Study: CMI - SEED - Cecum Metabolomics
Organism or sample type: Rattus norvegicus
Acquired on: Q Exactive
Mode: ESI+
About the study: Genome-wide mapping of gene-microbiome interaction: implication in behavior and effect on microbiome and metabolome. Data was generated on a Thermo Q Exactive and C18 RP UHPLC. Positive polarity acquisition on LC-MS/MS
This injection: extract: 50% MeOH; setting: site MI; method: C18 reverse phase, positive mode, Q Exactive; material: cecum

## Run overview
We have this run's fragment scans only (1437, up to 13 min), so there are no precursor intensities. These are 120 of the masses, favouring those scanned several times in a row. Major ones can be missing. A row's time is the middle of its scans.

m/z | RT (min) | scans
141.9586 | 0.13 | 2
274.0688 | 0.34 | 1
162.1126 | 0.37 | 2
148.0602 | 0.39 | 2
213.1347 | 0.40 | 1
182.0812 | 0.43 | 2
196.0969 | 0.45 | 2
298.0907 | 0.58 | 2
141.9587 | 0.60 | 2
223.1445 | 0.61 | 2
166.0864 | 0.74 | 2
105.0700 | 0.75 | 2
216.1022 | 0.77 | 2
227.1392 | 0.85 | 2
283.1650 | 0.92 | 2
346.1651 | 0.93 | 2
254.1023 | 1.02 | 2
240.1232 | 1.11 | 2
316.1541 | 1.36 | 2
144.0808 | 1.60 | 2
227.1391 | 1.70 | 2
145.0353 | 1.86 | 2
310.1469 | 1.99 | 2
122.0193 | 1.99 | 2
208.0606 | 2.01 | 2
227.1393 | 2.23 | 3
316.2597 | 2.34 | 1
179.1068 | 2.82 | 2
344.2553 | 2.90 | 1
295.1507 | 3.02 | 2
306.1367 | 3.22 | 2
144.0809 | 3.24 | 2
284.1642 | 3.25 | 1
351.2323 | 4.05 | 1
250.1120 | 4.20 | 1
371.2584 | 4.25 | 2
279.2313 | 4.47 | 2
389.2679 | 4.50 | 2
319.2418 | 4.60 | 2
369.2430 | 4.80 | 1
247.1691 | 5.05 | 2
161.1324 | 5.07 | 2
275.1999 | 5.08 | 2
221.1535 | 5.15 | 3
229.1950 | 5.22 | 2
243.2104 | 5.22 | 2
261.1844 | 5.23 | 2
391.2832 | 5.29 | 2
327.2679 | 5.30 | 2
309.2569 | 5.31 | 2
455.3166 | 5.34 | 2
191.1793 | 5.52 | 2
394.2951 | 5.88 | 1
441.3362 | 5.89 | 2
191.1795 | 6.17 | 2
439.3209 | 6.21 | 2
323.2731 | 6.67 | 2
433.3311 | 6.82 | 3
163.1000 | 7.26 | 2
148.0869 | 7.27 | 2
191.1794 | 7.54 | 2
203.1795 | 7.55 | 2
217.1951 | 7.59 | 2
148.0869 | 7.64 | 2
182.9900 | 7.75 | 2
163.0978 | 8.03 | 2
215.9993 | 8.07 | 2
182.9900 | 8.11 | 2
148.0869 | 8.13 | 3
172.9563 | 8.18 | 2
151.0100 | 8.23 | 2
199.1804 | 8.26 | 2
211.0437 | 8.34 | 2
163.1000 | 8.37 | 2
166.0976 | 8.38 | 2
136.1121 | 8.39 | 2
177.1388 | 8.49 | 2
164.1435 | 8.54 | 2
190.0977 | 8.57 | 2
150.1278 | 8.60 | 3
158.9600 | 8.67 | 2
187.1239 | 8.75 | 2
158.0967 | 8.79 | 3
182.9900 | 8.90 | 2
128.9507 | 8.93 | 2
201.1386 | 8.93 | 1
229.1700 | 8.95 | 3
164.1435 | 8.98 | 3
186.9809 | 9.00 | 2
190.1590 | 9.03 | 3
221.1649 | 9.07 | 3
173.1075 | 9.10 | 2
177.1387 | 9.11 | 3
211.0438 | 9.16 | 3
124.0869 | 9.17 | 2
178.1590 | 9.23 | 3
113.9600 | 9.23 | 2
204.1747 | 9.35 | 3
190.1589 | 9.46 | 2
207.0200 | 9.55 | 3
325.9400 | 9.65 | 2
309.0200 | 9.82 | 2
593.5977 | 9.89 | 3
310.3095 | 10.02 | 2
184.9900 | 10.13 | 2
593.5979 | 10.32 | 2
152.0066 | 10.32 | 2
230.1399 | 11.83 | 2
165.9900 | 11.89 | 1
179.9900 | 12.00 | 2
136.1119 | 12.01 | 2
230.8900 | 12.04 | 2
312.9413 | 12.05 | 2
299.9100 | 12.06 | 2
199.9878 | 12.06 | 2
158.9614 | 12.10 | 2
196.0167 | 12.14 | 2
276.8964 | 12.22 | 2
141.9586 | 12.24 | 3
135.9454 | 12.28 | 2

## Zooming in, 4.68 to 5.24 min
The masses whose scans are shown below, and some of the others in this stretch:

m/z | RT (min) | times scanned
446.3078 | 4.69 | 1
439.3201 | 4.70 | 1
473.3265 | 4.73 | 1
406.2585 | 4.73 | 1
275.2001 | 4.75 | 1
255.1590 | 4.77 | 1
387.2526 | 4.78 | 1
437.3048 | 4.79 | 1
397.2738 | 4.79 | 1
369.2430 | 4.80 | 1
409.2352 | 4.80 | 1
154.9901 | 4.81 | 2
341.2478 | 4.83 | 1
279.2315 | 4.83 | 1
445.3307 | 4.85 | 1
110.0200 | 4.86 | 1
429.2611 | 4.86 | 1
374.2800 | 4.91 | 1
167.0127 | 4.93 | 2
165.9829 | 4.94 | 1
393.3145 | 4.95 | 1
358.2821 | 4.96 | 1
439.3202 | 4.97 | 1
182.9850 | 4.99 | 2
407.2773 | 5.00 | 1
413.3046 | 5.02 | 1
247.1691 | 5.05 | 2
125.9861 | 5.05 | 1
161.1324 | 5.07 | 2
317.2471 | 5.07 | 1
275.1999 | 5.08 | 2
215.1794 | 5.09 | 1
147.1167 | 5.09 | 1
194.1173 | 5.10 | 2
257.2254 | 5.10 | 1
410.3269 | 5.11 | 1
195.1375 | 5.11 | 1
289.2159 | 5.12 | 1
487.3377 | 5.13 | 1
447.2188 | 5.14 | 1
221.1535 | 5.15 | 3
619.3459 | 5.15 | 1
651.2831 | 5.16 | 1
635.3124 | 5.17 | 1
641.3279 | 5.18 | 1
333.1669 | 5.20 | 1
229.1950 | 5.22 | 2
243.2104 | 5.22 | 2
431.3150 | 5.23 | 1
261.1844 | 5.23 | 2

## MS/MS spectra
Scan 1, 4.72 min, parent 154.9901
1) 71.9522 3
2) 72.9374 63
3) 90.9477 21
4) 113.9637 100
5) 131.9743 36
Likely inorganic or metal-containing ion. (p = 0.80)

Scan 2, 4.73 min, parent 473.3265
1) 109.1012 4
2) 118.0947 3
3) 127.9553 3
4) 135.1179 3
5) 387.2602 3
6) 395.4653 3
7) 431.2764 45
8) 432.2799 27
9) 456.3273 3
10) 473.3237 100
The ion is C29H45O5+. A better scan would help confirm this.

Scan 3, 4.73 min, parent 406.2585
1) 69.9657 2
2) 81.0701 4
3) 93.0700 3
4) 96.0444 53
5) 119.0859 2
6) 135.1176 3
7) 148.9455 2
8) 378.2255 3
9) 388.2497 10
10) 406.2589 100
The ion is C23H36NO5+. (p = 0.98).
Fragment ions: 406.2589 C23H36NO5+ (precursor); 388.2497 C23H34NO4+ (H2O lost); 135.1176 C10H15+; 119.0859 C9H11+; 96.0444 C5H6NO+; 93.0700 C7H9+; 81.0701 C6H9+

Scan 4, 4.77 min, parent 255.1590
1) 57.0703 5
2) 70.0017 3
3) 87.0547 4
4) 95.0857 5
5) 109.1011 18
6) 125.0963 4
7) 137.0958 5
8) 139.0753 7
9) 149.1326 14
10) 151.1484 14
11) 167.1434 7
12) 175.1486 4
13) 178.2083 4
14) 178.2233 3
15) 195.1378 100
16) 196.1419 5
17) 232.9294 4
Ion C14H23O4+, likely [M+H]+ of C14H22O4; structure open. (p = 0.89).
Fragment ions: 195.1378 C12H19O2+ (C2H4O2 lost); 167.1434 C11H19O+ (C3H4O3 lost); 151.1484 C11H19+; 149.1326 C11H17+; 139.0753 C8H11O2+; 137.0958 C9H13O+; 125.0963 C8H13O+; 109.1011 C8H13+; 95.0857 C7H11+; 57.0703 C4H9+

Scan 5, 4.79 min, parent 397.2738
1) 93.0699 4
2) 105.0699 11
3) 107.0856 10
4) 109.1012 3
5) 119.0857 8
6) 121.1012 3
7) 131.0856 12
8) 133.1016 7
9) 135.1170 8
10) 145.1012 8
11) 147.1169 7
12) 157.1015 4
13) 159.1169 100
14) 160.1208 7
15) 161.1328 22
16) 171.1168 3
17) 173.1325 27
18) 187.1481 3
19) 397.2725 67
Tentative composition C26H37O3+. (p = 0.58).
Fragment ions: 397.2725 C26H37O3+ (precursor); 173.1325 C13H17+; 161.1328 C12H17+; 159.1169 C12H15+; 157.1015 C12H13+; 147.1169 C11H15+; 145.1012 C11H13+; 135.1170 C10H15+; 133.1016 C10H13+; 131.0856 C10H11+; 119.0857 C9H11+; 107.0856 C8H11+; 105.0699 C8H9+; 93.0699 C7H9+

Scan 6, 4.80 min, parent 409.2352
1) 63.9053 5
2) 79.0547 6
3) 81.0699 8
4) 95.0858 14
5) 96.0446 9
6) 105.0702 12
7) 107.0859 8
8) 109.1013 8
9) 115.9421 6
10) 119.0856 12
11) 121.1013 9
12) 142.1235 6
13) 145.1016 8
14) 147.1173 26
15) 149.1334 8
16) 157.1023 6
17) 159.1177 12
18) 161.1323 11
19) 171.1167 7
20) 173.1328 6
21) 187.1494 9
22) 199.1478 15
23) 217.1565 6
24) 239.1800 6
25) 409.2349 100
[M+Na]+ of C24H34O4, probably Bufalin, CC12CCC(O)CC1CCC1C2CCC2(C)C(c3ccc(=O)oc3)CCC12O. (p = 0.84). Class: Steroids and steroid derivatives.
Fragment ions: 409.2349 C24H34NaO4+ (precursor); 239.1800 C18H23+; 217.1565 C13H22NaO+; 199.1478 C15H19+; 173.1328 C13H17+; 171.1167 C13H15+; 161.1323 C12H17+; 159.1177 C12H15+; 149.1334 C11H17+; 147.1173 C11H15+; 145.1016 C11H13+; 121.1013 C9H13+; 119.0856 C9H11+; 109.1013 C8H13+; 107.0859 C8H11+; 105.0702 C8H9+; 95.0858 C7H11+; 81.0699 C6H9+; 79.0547 C6H7+
Possible structures for C24H34O4 [M+Na]+ (probability): Bufalin, CC12CCC(O)CC1CCC1C2CCC2(C)C(c3ccc(=O)oc3)CCC12O 0.84; not listed 0.16

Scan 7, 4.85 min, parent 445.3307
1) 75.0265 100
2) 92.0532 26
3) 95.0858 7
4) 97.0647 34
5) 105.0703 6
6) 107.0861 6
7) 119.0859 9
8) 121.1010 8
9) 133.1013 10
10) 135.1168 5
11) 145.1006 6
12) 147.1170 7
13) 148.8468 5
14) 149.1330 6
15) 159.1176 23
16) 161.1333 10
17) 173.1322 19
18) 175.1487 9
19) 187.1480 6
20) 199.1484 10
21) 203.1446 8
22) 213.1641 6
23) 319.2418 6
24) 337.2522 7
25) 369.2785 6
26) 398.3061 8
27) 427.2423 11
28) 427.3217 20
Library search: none. No formula scored well. Mass differences fit H2O to 427.3217. By mass alone: 173.1322 C13H17+, 149.1330 C11H17+, 147.1170 C11H15+, 145.1006 C11H13+, 135.1168 C10H15+, 133.1013 C10H13+, 121.1010 C9H13+, 119.0859 C9H11+, 107.0861 C8H11+, 105.0703 C8H9+, 97.0647 C6H9O+, 95.0858 C7H11+.

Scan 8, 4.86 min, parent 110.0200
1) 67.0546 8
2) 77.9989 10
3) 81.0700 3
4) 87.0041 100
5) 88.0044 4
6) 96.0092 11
Likely inorganic or metal-containing ion. A better scan would help confirm this. (p = 0.90)

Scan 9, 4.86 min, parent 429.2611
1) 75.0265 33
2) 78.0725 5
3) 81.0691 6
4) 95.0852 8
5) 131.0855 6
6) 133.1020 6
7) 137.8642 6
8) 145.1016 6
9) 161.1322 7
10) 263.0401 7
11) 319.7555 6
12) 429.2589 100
Tentative composition C24H38NaO5+. A better scan would help confirm this.

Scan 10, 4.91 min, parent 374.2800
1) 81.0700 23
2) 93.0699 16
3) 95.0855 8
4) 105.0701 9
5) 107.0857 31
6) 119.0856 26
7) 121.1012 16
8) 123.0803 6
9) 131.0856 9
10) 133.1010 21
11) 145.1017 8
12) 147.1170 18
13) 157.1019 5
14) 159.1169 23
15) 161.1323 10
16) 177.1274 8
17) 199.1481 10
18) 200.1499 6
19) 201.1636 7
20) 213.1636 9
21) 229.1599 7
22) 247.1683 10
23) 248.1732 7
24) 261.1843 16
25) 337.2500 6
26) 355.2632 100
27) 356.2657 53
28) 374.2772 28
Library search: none. No formula scored well. By mass alone: 161.1323 C12H17+, 159.1169 C12H15+, 147.1170 C11H15+, 145.1017 C11H13+, 133.1010 C10H13+, 131.0856 C10H11+, 123.0803 C8H11O+, 121.1012 C9H13+, 119.0856 C9H11+, 107.0857 C8H11+, 105.0701 C8H9+, 95.0855 C7H11+, 93.0699 C7H9+, 81.0700 C6H9+.

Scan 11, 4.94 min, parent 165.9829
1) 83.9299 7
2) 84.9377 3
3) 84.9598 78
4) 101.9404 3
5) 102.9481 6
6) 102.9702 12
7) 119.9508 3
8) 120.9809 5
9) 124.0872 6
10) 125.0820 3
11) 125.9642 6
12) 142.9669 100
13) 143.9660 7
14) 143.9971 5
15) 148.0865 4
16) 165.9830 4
Likely inorganic or metal-containing ion. (p = 0.80)

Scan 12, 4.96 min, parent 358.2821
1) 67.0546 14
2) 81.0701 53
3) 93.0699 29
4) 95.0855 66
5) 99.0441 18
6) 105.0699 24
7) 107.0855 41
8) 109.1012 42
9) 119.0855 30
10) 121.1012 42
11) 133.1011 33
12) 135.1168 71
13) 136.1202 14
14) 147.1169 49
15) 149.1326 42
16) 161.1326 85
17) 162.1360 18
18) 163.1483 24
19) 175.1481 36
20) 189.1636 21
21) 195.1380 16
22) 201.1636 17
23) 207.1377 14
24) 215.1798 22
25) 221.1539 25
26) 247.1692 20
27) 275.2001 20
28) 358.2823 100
Tentatively ChenoDeoxyCholic acid, CC(CCC(=O)O)C1CCC2C3C(O)CC4CC(O)CCC4(C)C3CCC12C or a related isomer (C24H40O4, [M+H-2H2O]+). (p = 0.61) Class: Steroids and steroid derivatives. What was isolated is the M+1 isotope of that ion.

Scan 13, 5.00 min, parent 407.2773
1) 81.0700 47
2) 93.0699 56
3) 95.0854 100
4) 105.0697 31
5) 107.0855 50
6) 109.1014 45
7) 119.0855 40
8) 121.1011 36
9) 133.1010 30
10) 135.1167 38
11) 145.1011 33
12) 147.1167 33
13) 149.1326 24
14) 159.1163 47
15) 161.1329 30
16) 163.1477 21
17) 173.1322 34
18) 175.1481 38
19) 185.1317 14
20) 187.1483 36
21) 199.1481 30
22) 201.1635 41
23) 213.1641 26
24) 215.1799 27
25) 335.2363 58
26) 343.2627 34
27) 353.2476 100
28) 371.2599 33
Formula C24H38O5, ion [M+H]+. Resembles 3-alpha-7-beta-12-keto (CC(CCC(=O)O)C1CCC2C3C(O)CC4CC(O)CCC4(C)C3CC(=O)C12C) but not peak for peak; possibly an isomer. Ambiguous: CC(CCC(=O)O)C1CCC2C3C(=O)C(O)C4CC(O)CCC4(C)C3CCC12C fits too. Class: Lipids and lipid-like molecules > Steroids and steroid derivatives.
Fragment ions: 353.2476 C24H33O2+ (3 H2O lost); 343.2627 C23H35O2+ (CH2O2 + H2O lost); 335.2363 C24H31O+; 213.1641 C16H21+; 199.1481 C15H19+; 187.1483 C14H19+; 185.1317 C14H17+; 173.1322 C13H17+; 161.1329 C12H17+; 159.1163 C12H15+; 149.1326 C11H17+; 147.1167 C11H15+; 145.1011 C11H13+; 135.1167 C10H15+; 133.1010 C10H13+; 121.1011 C9H13+; 119.0855 C9H11+; 109.1014 C8H13+; 107.0855 C8H11+; 105.0697 C8H9+; 95.0854 C7H11+; 93.0699 C7H9+; 81.0700 C6H9+

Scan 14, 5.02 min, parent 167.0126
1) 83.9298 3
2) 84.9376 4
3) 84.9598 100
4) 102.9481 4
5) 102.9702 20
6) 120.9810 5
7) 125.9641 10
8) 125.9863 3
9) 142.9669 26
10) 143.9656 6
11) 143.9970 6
Likely inorganic or metal-containing ion. (p = 0.80)

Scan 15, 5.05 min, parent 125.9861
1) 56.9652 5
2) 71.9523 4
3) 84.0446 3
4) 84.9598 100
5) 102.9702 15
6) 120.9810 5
Probably not a sample metabolite as such: calcium adduct ion, CaC3H4NO2+. (p = 0.65)

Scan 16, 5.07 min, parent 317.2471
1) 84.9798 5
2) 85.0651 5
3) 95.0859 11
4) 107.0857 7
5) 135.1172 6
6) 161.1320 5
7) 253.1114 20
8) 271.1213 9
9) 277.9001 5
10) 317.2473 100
Ion C21H33O2+, likely [M+H]+ of C21H32O2; structure open.

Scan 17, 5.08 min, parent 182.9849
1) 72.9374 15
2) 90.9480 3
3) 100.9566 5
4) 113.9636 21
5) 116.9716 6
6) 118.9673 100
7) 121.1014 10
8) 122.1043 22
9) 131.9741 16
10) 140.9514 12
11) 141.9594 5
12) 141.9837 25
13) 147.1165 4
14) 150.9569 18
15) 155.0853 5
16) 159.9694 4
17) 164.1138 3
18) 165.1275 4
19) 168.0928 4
Likely inorganic or metal-containing ion. (p = 0.80)

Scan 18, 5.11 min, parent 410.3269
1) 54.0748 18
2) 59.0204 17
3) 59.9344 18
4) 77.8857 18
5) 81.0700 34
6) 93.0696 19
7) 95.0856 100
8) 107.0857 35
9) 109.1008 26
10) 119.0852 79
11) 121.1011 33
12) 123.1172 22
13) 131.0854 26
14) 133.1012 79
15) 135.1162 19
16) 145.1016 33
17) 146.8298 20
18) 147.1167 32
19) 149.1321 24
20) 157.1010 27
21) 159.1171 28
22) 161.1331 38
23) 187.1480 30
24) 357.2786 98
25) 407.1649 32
Ion C24H44NO4+, likely [M+NH4]+ of C24H40O4; structure open. (p = 0.82).
Fragment ions: 357.2786 C24H37O2+ (2 H2O + NH3 lost); 187.1480 C14H19+; 161.1331 C12H17+; 159.1171 C12H15+; 157.1010 C12H13+; 149.1321 C11H17+; 147.1167 C11H15+; 145.1016 C11H13+; 135.1162 C10H15+; 133.1012 C10H13+; 131.0854 C10H11+; 123.1172 C9H15+; 121.1011 C9H13+; 119.0852 C9H11+; 109.1008 C8H13+; 107.0857 C8H11+; 95.0856 C7H11+; 93.0696 C7H9+; 81.0700 C6H9+
Possible structures for C24H40O4 [M+NH4]+ (probability): CC(CC(=O)O)C1CCC2C3C(CCC12C)C1(C)CCC(O)CC1CC3(C)O 0.09; CC(CCC(=O)O)C1CCC2C1C(C)CC1C2C(O)CC2CC(O)CCC21C 0.06; CCCCC(C)CC(O)C=CC1C(O)CC2C=C(C(C)CCCC(=O)O)CC21 0.04; CC(CCC(=O)O)C1CCC2C3CCC4CC(O)CCC4(C)C3C(O)CC12C 0.04; CCCCCC=CCC(O)C=CC=CC1CCCCC1C(O)CCCC(=O)O 0.03; not listed 0.74

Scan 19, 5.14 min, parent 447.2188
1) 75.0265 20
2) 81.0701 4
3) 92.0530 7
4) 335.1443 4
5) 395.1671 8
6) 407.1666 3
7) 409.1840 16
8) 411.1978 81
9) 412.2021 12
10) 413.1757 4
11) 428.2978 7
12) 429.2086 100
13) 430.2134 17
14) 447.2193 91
Tentative composition C28H31O5+. Possibly formed in the source.

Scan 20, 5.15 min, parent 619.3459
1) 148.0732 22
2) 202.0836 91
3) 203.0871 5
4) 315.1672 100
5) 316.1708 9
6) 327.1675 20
[M+Na]+ of C33H48N4O6, probably Stercobilinogen, CCC1C(=O)NC(Cc2[nH]c(Cc3[nH]c(CC4NC(=O)C(C)C4CC)c(C)c3CCC(=O)O)c(CCC(=O)O)c2C)C1C. (p = 0.77).
Fragment ions: 202.0836 C10H13NNaO2+; 148.0732 C7H11NNaO+
Possible structures for C33H48N4O6 [M+Na]+ (probability): Stercobilinogen, CCC1C(=O)NC(Cc2[nH]c(Cc3[nH]c(CC4NC(=O)C(C)C4CC)c(C)c3CCC(=O)O)c(CCC(=O)O)c2C)C1C 0.77; not listed 0.23

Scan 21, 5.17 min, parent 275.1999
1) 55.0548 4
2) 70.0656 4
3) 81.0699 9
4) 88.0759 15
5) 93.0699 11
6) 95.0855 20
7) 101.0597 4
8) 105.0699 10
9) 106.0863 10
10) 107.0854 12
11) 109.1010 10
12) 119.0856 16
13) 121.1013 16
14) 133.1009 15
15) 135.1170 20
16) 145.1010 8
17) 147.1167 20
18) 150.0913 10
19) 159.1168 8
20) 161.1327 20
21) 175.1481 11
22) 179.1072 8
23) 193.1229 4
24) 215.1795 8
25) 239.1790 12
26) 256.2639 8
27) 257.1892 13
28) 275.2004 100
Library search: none. No formula scored well. Mass differences fit H2O to 257.1892, 2 H2O to 239.1790, C2H4O2 to 215.1795. By mass alone: 161.1327 C12H17+, 159.1168 C12H15+, 147.1167 C11H15+, 145.1010 C11H13+, 135.1170 C10H15+, 133.1009 C10H13+, 121.1013 C9H13+, 119.0856 C9H11+, 109.1010 C8H13+, 107.0854 C8H11+, 105.0699 C8H9+, 101.0597 C5H9O2+, 95.0855 C7H11+, 93.0699 C7H9+, 81.0699 C6H9+, 70.0656 C4H8N+, 55.0548 C4H7+. Possible markers: 70.0656 (proline immonium).

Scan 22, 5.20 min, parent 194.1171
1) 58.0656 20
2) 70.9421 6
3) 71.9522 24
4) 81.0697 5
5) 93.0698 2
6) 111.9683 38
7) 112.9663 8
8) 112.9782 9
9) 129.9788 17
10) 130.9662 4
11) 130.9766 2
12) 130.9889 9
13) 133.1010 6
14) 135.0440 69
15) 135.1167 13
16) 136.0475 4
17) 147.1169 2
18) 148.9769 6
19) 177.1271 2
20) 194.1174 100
Ion C11H16NO2+, likely [M]+ of C11H16NO2; structure open.

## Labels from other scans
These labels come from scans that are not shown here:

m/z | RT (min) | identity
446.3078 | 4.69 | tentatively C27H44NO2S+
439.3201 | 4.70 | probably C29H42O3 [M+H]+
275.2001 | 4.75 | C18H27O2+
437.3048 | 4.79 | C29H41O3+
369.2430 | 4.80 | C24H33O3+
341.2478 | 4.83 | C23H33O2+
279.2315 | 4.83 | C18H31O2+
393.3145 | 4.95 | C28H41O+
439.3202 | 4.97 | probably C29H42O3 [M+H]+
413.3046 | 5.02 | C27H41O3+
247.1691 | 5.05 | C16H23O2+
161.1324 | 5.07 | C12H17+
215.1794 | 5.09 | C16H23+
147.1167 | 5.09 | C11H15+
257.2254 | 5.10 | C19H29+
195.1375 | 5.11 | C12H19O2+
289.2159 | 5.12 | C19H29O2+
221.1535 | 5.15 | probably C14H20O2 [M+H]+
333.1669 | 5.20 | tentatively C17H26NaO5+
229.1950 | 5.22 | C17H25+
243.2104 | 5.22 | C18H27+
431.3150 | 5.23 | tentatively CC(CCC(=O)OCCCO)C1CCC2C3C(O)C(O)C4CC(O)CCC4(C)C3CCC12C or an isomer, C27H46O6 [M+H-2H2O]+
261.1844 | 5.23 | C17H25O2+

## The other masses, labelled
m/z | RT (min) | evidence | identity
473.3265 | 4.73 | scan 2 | probably C29H45O5+
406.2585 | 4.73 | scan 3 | C23H36NO5+
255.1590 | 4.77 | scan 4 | probably C14H22O4 [M+H]+
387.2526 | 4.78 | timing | probably [M+H]+ of the molecule that gives 409.2352 (likely Bufalin)
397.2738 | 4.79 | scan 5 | tentatively C26H37O3+
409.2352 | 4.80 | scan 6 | likely Bufalin, C24H34O4 [M+Na]+
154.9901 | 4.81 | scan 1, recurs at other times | probably an inorganic or metal-containing ion (perhaps background, or a peak's tail)
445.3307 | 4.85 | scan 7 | no label
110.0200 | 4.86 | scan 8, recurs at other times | probably an inorganic or metal-containing ion (perhaps background, or a peak's tail)
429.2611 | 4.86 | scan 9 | tentatively C24H38NaO5+
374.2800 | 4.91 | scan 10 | no label
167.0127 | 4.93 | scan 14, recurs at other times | probably an inorganic or metal-containing ion (perhaps background, or a peak's tail)
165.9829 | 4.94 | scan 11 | probably an inorganic or metal-containing ion
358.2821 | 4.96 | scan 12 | perhaps an isotope peak of C24H37O2+
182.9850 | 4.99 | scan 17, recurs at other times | probably an inorganic or metal-containing ion (perhaps background, or a peak's tail)
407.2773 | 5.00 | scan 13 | tentatively 3-alpha-7-beta-12-keto or an isomer, C24H38O5 [M+H]+
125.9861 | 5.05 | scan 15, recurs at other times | probably a calcium adduct ion (perhaps background, or a peak's tail)
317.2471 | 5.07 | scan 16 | probably C21H32O2 [M+H]+
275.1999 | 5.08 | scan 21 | no label
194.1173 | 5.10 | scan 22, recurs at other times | probably C11H16NO2 [M]+ (perhaps background, or a peak's tail)
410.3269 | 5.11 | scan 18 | probably C24H40O4 [M+NH4]+
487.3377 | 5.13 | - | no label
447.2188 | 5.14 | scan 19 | tentatively C28H31O5+
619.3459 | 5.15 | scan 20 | likely Stercobilinogen, C33H48N4O6 [M+Na]+
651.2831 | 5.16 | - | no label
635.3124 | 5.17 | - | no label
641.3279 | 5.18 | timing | probably [M+2Na-H]+ of the molecule that gives 619.3459 (likely Stercobilinogen)

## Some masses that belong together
- At 4.80 min, 2 masses probably come from one molecule, likely Bufalin (C24H34O4): 409.2352 [M+Na]+ and 387.2526 [M+H]+.
- At 5.15 min, 2 masses probably come from one molecule, likely Stercobilinogen (C33H48N4O6): 619.3459 [M+Na]+ and 641.3279 [M+2Na-H]+.